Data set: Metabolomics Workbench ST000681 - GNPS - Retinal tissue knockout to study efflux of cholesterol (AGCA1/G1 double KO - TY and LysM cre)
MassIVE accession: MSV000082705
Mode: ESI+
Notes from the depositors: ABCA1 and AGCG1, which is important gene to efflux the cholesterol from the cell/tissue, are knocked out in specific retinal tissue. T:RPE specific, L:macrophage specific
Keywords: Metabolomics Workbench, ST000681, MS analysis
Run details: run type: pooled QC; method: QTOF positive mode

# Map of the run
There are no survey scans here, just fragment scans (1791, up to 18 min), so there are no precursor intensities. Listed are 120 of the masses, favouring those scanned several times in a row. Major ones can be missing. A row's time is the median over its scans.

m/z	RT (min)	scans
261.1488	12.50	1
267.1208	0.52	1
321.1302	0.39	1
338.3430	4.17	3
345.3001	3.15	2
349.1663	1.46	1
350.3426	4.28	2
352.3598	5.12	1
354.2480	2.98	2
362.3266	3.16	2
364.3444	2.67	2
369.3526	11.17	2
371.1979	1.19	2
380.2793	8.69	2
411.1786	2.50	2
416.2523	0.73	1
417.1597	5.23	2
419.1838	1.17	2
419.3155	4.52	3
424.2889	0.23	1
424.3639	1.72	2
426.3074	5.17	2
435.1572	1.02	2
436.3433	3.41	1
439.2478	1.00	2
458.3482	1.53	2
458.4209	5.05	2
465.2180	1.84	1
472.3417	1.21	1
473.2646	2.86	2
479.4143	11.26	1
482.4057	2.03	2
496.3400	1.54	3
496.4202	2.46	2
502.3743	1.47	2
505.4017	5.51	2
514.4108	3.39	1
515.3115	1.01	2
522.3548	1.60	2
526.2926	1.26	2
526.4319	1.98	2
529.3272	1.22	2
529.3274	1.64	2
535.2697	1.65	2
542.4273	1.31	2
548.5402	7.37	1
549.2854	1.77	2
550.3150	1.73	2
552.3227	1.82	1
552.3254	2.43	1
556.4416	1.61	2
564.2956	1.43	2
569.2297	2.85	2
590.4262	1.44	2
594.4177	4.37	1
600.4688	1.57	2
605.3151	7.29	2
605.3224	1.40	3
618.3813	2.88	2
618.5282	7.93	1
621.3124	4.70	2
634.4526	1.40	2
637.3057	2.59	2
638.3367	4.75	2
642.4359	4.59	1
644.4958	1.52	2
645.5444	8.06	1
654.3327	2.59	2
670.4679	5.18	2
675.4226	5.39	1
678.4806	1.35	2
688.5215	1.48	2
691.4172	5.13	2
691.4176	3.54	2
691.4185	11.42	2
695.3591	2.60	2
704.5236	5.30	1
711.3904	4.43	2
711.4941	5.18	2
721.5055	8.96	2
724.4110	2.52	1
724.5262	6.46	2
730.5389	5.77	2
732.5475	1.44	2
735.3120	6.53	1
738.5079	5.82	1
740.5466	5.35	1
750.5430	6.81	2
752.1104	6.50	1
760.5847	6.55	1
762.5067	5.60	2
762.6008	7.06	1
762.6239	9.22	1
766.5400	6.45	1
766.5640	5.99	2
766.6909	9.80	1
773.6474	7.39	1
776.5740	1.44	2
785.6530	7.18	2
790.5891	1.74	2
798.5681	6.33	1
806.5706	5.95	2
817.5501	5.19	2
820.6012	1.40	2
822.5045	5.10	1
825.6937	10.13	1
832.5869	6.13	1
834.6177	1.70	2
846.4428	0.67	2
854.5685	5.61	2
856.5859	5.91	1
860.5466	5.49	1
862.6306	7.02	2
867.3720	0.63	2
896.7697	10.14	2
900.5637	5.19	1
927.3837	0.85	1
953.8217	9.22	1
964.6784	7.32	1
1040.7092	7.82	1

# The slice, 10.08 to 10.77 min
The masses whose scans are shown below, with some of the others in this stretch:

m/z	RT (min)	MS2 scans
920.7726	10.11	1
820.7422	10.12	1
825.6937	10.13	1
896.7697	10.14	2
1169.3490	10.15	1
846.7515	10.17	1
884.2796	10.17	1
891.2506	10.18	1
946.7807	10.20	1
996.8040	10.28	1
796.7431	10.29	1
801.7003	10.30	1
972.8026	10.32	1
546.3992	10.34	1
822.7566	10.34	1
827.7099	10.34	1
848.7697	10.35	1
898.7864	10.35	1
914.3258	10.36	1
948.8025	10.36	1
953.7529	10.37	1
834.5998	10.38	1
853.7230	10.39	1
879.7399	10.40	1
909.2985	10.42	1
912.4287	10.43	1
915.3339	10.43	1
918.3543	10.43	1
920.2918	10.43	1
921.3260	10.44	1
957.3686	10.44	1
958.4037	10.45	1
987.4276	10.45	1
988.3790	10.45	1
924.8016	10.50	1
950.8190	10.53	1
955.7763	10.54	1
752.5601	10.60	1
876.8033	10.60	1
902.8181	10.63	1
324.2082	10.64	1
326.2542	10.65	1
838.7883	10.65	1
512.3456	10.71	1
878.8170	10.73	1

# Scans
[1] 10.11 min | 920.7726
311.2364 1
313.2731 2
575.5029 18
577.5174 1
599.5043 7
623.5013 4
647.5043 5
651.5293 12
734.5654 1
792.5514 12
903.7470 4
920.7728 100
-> [M+NH4]+ of TG 56:8, C59H98O6 (rule-based lipid annotation).
Peak assignments: 920.7728: C59H102NO6+ (precursor); 903.7470: C59H99O6+; 734.5654: C47H76NO5+; 651.5293: C43H71O4+; 647.5043: C43H67O4+; 623.5013: C41H67O4+; 599.5043: C39H67O4+; 577.5174: C37H69O4+; 575.5029: C37H67O4+; 313.2731: C19H37O3+; 311.2364: C22H31O+

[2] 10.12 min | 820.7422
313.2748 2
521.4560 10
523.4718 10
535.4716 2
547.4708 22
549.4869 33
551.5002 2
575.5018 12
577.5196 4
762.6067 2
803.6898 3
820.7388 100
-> [M+NH4]+ of TG 48:2, C51H94O6 (rule-based lipid annotation).
Peak assignments: 820.7388: C51H98NO6+ (precursor); 577.5196: C37H69O4+; 575.5018: C37H67O4+; 551.5002: C35H67O4+; 549.4869: C35H65O4+; 547.4708: C35H63O4+; 535.4716: C34H63O4+; 523.4718: C33H63O4+; 521.4560: C33H61O4+; 313.2748: C19H37O3+

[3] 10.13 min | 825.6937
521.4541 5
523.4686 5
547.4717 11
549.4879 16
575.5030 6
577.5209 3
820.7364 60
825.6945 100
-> Comes out with scan 2, and together they fit one molecule, C51H94O6, as [M+NH4]+ there and [M+Na]+ here. So this ion is probably C51H94NaO6+.

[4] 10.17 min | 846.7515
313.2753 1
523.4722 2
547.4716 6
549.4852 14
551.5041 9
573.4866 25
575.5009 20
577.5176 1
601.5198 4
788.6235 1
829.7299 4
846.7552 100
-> Level 3: TG 50:3 | C53H96O6 | [M+NH4]+. Sum composition; the individual chains are not resolved.
Peak assignments: 846.7552: C53H100NO6+ (precursor); 829.7299: C53H97O6+; 601.5198: C39H69O4+; 577.5176: C37H69O4+; 575.5009: C37H67O4+; 573.4866: C37H65O4+; 551.5041: C35H67O4+; 549.4852: C35H65O4+; 547.4716: C35H63O4+; 523.4722: C33H63O4+; 313.2753: C19H37O3+

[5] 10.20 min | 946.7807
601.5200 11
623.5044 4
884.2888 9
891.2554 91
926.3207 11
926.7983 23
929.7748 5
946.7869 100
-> Ion formula C61H104NO6+; adduct and structure open. Much of the strong signal is not assigned to this ion.

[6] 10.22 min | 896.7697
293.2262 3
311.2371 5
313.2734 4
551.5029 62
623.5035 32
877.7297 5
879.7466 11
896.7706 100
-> Lipid: TG 54:6 (C57H98O6, [M+NH4]+). Only the total of carbons and double bonds is known.
Peak assignments: 896.7706: C57H102NO6+ (precursor); 879.7466: C57H99O6+; 623.5035: C41H67O4+; 551.5029: C35H67O4+; 313.2734: C19H37O3+; 311.2371: C22H31O+; 293.2262: C22H29+

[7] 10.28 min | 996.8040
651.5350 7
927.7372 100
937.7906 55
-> Best ion formula, uncertain: C65H106NO6+. (p = 0.82). Likely class: Glycerolipids.
Peak assignments: 927.7372: C61H99O6+; 651.5350: C43H71O4+

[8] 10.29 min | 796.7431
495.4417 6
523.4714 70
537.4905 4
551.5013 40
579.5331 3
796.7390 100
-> triacylglycerol; TG 46:0; C49H94O6; [M+NH4]+.
Peak assignments: 796.7390: C49H98NO6+ (precursor); 579.5331: C37H71O4+; 551.5013: C35H67O4+; 537.4905: C34H65O4+; 523.4714: C33H63O4+; 495.4417: C31H59O4+

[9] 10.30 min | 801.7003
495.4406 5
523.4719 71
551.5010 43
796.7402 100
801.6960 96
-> Comes out with scan 8, and the two masses fit one molecule, C49H94O6, as [M+NH4]+ there and [M+Na]+ here. That would make the ion C49H94NaO6+.

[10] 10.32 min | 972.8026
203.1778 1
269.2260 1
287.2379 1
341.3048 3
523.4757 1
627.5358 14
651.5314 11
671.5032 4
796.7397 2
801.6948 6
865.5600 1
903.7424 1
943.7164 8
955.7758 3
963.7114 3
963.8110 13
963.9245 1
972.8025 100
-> [M+NH4]+ of TG 60:10, C63H102O6 (rule-based lipid annotation).
Peak assignments: 972.8025: C63H106NO6+ (precursor); 955.7758: C63H103O6+; 903.7424: C59H99O6+; 801.6948: C51H93O6+; 796.7397: C49H98NO6+; 671.5032: C45H67O4+; 651.5314: C43H71O4+; 627.5358: C41H71O4+; 341.3048: C21H41O3+; 287.2379: C20H31O+; 269.2260: C20H29+; 203.1778: C15H23+

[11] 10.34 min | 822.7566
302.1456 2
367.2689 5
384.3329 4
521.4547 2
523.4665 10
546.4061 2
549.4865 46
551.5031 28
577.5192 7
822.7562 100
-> Lipid: TG 48:1 (C51H96O6, [M+NH4]+).
Peak assignments: 822.7562: C51H100NO6+ (precursor); 577.5192: C37H69O4+; 551.5031: C35H67O4+; 549.4865: C35H65O4+; 521.4547: C33H61O4+

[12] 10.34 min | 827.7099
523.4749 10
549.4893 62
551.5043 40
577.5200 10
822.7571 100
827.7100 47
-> Comes out with scan 11, and the two masses fit one molecule, C51H96O6, as [M+NH4]+ there and [M+Na]+ here. So this ion is probably C51H96NaO6+.
Peak assignments: 827.7100: C51H96NaO6+ (precursor); 523.4749: C33H63O4+

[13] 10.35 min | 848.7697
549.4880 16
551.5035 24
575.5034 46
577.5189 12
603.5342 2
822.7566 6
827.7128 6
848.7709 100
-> triacylglycerol; TG 50:2; C53H98O6; [M+NH4]+.
Peak assignments: 848.7709: C53H102NO6+ (precursor); 822.7566: C51H100NO6+; 603.5342: C39H71O4+; 577.5189: C37H69O4+; 575.5034: C37H67O4+; 551.5035: C35H67O4+; 549.4880: C35H65O4+

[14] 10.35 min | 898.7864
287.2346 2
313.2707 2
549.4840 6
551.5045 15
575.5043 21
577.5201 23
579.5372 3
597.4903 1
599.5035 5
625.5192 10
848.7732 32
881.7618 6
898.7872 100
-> Ion formula C57H104NO6+; adduct and structure open. (p = 1.00). Likely class: Glycerolipids.
Peak assignments: 898.7872: C57H104NO6+ (precursor); 881.7618: C57H101O6+; 848.7732: C53H102NO6+; 625.5192: C41H69O4+; 599.5035: C39H67O4+; 597.4903: C39H65O4+; 577.5201: C37H69O4+; 575.5043: C37H67O4+; 551.5045: C35H67O4+; 549.4840: C35H65O4+; 287.2346: C20H31O+

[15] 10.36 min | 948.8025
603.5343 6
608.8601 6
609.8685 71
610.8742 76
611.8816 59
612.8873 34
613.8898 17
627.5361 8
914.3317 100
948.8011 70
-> Best ion formula, uncertain: C61H106NO6+. Much of the strong signal is not assigned to this ion.

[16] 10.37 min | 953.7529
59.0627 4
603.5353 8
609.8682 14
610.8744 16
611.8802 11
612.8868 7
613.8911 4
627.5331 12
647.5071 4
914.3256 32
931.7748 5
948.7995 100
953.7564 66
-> Best ion formula, uncertain: C61H102NaO6+. This ion alone may not settle the call. Much of the strong signal is not assigned to this ion.

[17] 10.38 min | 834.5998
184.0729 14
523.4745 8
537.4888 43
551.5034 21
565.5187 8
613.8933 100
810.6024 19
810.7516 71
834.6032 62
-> Best ion formula, uncertain: C48H85NO8P+. Much of the strong signal is not assigned to this ion.

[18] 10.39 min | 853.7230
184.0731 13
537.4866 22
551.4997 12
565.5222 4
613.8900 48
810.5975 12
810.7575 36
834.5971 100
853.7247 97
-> Appears at about the same time as scan 13, and together they fit one molecule, C53H98O6, as [M+NH4]+ there and [M+Na]+ here. So this ion is probably C53H98NaO6+.

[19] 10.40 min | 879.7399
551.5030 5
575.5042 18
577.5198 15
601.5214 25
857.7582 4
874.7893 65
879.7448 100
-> Best ion formula, uncertain: C55H100NaO6+. A better scan would help confirm this.

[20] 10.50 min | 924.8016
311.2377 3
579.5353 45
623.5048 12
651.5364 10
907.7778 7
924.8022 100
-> Level 3: TG 56:6 | C59H102O6 | [M+NH4]+. Sum composition; the individual chains are not resolved.
Peak assignments: 924.8022: C59H106NO6+ (precursor); 907.7778: C59H103O6+; 651.5364: C43H71O4+; 623.5048: C41H67O4+; 579.5353: C37H71O4+; 311.2377: C22H31O+

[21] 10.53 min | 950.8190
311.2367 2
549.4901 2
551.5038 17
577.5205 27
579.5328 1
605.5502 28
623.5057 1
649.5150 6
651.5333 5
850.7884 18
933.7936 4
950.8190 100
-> Ion formula C61H108NO6+; adduct and structure open. (p = 0.94).
Peak assignments: 950.8190: C61H108NO6+ (precursor); 933.7936: C61H105O6+; 850.7884: C53H104NO6+; 651.5333: C43H71O4+; 649.5150: C43H69O4+; 623.5057: C41H67O4+; 605.5502: C39H73O4+; 579.5328: C37H71O4+; 577.5205: C37H69O4+; 551.5038: C35H67O4+; 311.2367: C22H31O+

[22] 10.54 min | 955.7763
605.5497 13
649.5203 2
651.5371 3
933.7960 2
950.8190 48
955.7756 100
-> Best ion formula, uncertain: C61H104NaO6+.

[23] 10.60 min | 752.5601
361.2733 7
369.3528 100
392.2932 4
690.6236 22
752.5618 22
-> Tentative formulas, best first: C43H79NO7P+ 0.27; C50H74NO4+ 0.16.

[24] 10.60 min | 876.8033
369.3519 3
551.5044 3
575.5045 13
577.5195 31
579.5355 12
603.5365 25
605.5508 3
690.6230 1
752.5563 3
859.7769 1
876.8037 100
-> [M+NH4]+ of TG 52:2, C55H102O6 (rule-based lipid annotation). Sum composition; the individual chains are not resolved.
Peak assignments: 876.8037: C55H106NO6+ (precursor); 859.7769: C55H103O6+; 605.5508: C39H73O4+; 603.5365: C39H71O4+; 579.5355: C37H71O4+; 577.5195: C37H69O4+; 575.5045: C37H67O4+; 551.5044: C35H67O4+; 369.3519: C27H45+

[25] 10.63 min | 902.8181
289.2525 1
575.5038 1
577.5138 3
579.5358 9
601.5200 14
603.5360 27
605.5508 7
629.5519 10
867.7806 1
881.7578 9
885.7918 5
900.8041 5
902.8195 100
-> Level 3: TG 54:3 | C57H104O6 | [M+NH4]+.
Peak assignments: 902.8195: C57H108NO6+ (precursor); 885.7918: C57H105O6+; 867.7806: C57H103O5+; 629.5519: C41H73O4+; 605.5508: C39H73O4+; 603.5360: C39H71O4+; 601.5200: C39H69O4+; 579.5358: C37H71O4+; 577.5138: C37H69O4+; 575.5038: C37H67O4+; 289.2525: C20H33O+

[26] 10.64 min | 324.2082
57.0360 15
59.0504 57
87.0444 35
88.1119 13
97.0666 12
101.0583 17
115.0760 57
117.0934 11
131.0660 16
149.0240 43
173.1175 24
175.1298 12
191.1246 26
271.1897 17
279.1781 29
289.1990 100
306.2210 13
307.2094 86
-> Low-mass fragments fit 88.1119 C5H14N+, 87.0444 C4H7O2+, 59.0504 C3H7O+.

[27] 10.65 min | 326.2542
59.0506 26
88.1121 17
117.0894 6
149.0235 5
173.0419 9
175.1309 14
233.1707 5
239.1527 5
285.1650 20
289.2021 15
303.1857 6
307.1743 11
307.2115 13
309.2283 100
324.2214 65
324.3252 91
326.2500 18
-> Best ion formula, uncertain: C15H36NO6+. A better scan would help confirm this. Much of the strong signal is not assigned to this ion.

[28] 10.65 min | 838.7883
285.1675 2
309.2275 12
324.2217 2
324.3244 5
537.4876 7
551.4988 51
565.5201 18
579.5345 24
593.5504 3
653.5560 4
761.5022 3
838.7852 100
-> Lipid: TG 49:0 (C52H100O6, [M+NH4]+).
Peak assignments: 838.7852: C52H104NO6+ (precursor); 593.5504: C38H73O4+; 579.5345: C37H71O4+; 565.5201: C36H69O4+; 551.4988: C35H67O4+; 537.4876: C34H65O4+; 324.3244: C21H42NO+; 309.2275: C15H33O6+; 285.1675: C15H25O5+

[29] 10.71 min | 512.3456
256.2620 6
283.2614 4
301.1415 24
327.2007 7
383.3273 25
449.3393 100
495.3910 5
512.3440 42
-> Best ion formula, uncertain: C25H46N5O6+. The call may need more than this one scan. (p = 0.61).
Peak assignments: 512.3440: C25H46N5O6+ (precursor); 383.3273: C22H43N2O3+; 327.2007: C15H27N4O4+; 301.1415: C13H21N2O6+

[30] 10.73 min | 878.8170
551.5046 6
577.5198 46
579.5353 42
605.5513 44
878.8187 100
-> Level 3: TG 52:1 | C55H104O6 | [M+NH4]+.
Peak assignments: 878.8187: C55H108NO6+ (precursor); 605.5513: C39H73O4+; 579.5353: C37H71O4+; 577.5198: C37H69O4+; 551.5046: C35H67O4+

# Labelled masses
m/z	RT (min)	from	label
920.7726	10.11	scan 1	TG 56:8, C59H98O6 [M+NH4]+
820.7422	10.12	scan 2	TG 48:2, C51H94O6 [M+NH4]+
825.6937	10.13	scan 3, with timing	probably [M+Na]+ of the molecule that gives 820.7422 (TG 48:2)
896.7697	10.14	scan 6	TG 54:6, C57H98O6 [M+NH4]+
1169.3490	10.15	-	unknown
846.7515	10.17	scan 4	TG 50:3, C53H96O6 [M+NH4]+
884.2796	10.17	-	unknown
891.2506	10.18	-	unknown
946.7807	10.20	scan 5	probably C61H104NO6+ (the spectrum may be mixed)
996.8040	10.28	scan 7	tentatively C65H106NO6+
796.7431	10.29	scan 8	TG 46:0, C49H94O6 [M+NH4]+
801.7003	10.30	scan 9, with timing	probably [M+Na]+ of the molecule that gives 796.7431 (TG 46:0)
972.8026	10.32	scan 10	TG 60:10, C63H102O6 [M+NH4]+
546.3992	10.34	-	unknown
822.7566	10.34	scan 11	TG 48:1, C51H96O6 [M+NH4]+
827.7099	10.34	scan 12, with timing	probably [M+Na]+ of the molecule that gives 822.7566 (TG 48:1)
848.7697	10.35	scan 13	TG 50:2, C53H98O6 [M+NH4]+
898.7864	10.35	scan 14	C57H104NO6+
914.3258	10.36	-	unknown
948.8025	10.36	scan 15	tentatively C61H106NO6+ (the spectrum may be mixed)
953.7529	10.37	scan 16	tentatively C61H102NaO6+ (the spectrum may be mixed)
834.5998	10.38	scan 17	tentatively C48H85NO8P+ (the spectrum may be mixed)
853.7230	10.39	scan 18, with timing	probably [M+Na]+ of the molecule that gives 848.7697 (TG 50:2)
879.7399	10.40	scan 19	tentatively C55H100NaO6+
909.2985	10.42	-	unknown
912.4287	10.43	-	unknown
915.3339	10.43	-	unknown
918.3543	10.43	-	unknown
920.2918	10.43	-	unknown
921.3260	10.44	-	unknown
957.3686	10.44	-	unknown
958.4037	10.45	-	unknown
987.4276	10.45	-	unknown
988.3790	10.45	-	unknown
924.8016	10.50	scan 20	TG 56:6, C59H102O6 [M+NH4]+
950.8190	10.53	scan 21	C61H108NO6+
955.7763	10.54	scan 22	tentatively C61H104NaO6+
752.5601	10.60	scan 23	unknown
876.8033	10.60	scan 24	TG 52:2, C55H102O6 [M+NH4]+
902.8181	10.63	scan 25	TG 54:3, C57H104O6 [M+NH4]+
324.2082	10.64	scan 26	unknown
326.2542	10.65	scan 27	tentatively C15H36NO6+ (the spectrum may be mixed)
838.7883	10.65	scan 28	TG 49:0, C52H100O6 [M+NH4]+
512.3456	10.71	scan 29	tentatively C25H46N5O6+
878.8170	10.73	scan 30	TG 52:1, C55H104O6 [M+NH4]+

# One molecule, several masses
- At 10.12 min, 2 masses probably come from one molecule, TG 48:2 (C51H94O6): 820.7422 [M+NH4]+ and 825.6937 [M+Na]+.
- At 10.29 min, 2 masses probably come from one molecule, TG 46:0 (C49H94O6): 796.7431 [M+NH4]+ and 801.7003 [M+Na]+.
- At 10.34 min, 2 masses probably come from one molecule, TG 48:1 (C51H96O6): 822.7566 [M+NH4]+ and 827.7099 [M+Na]+.
- At 10.35 min, 2 masses probably come from one molecule, TG 50:2 (C53H98O6): 848.7697 [M+NH4]+ and 853.7230 [M+Na]+.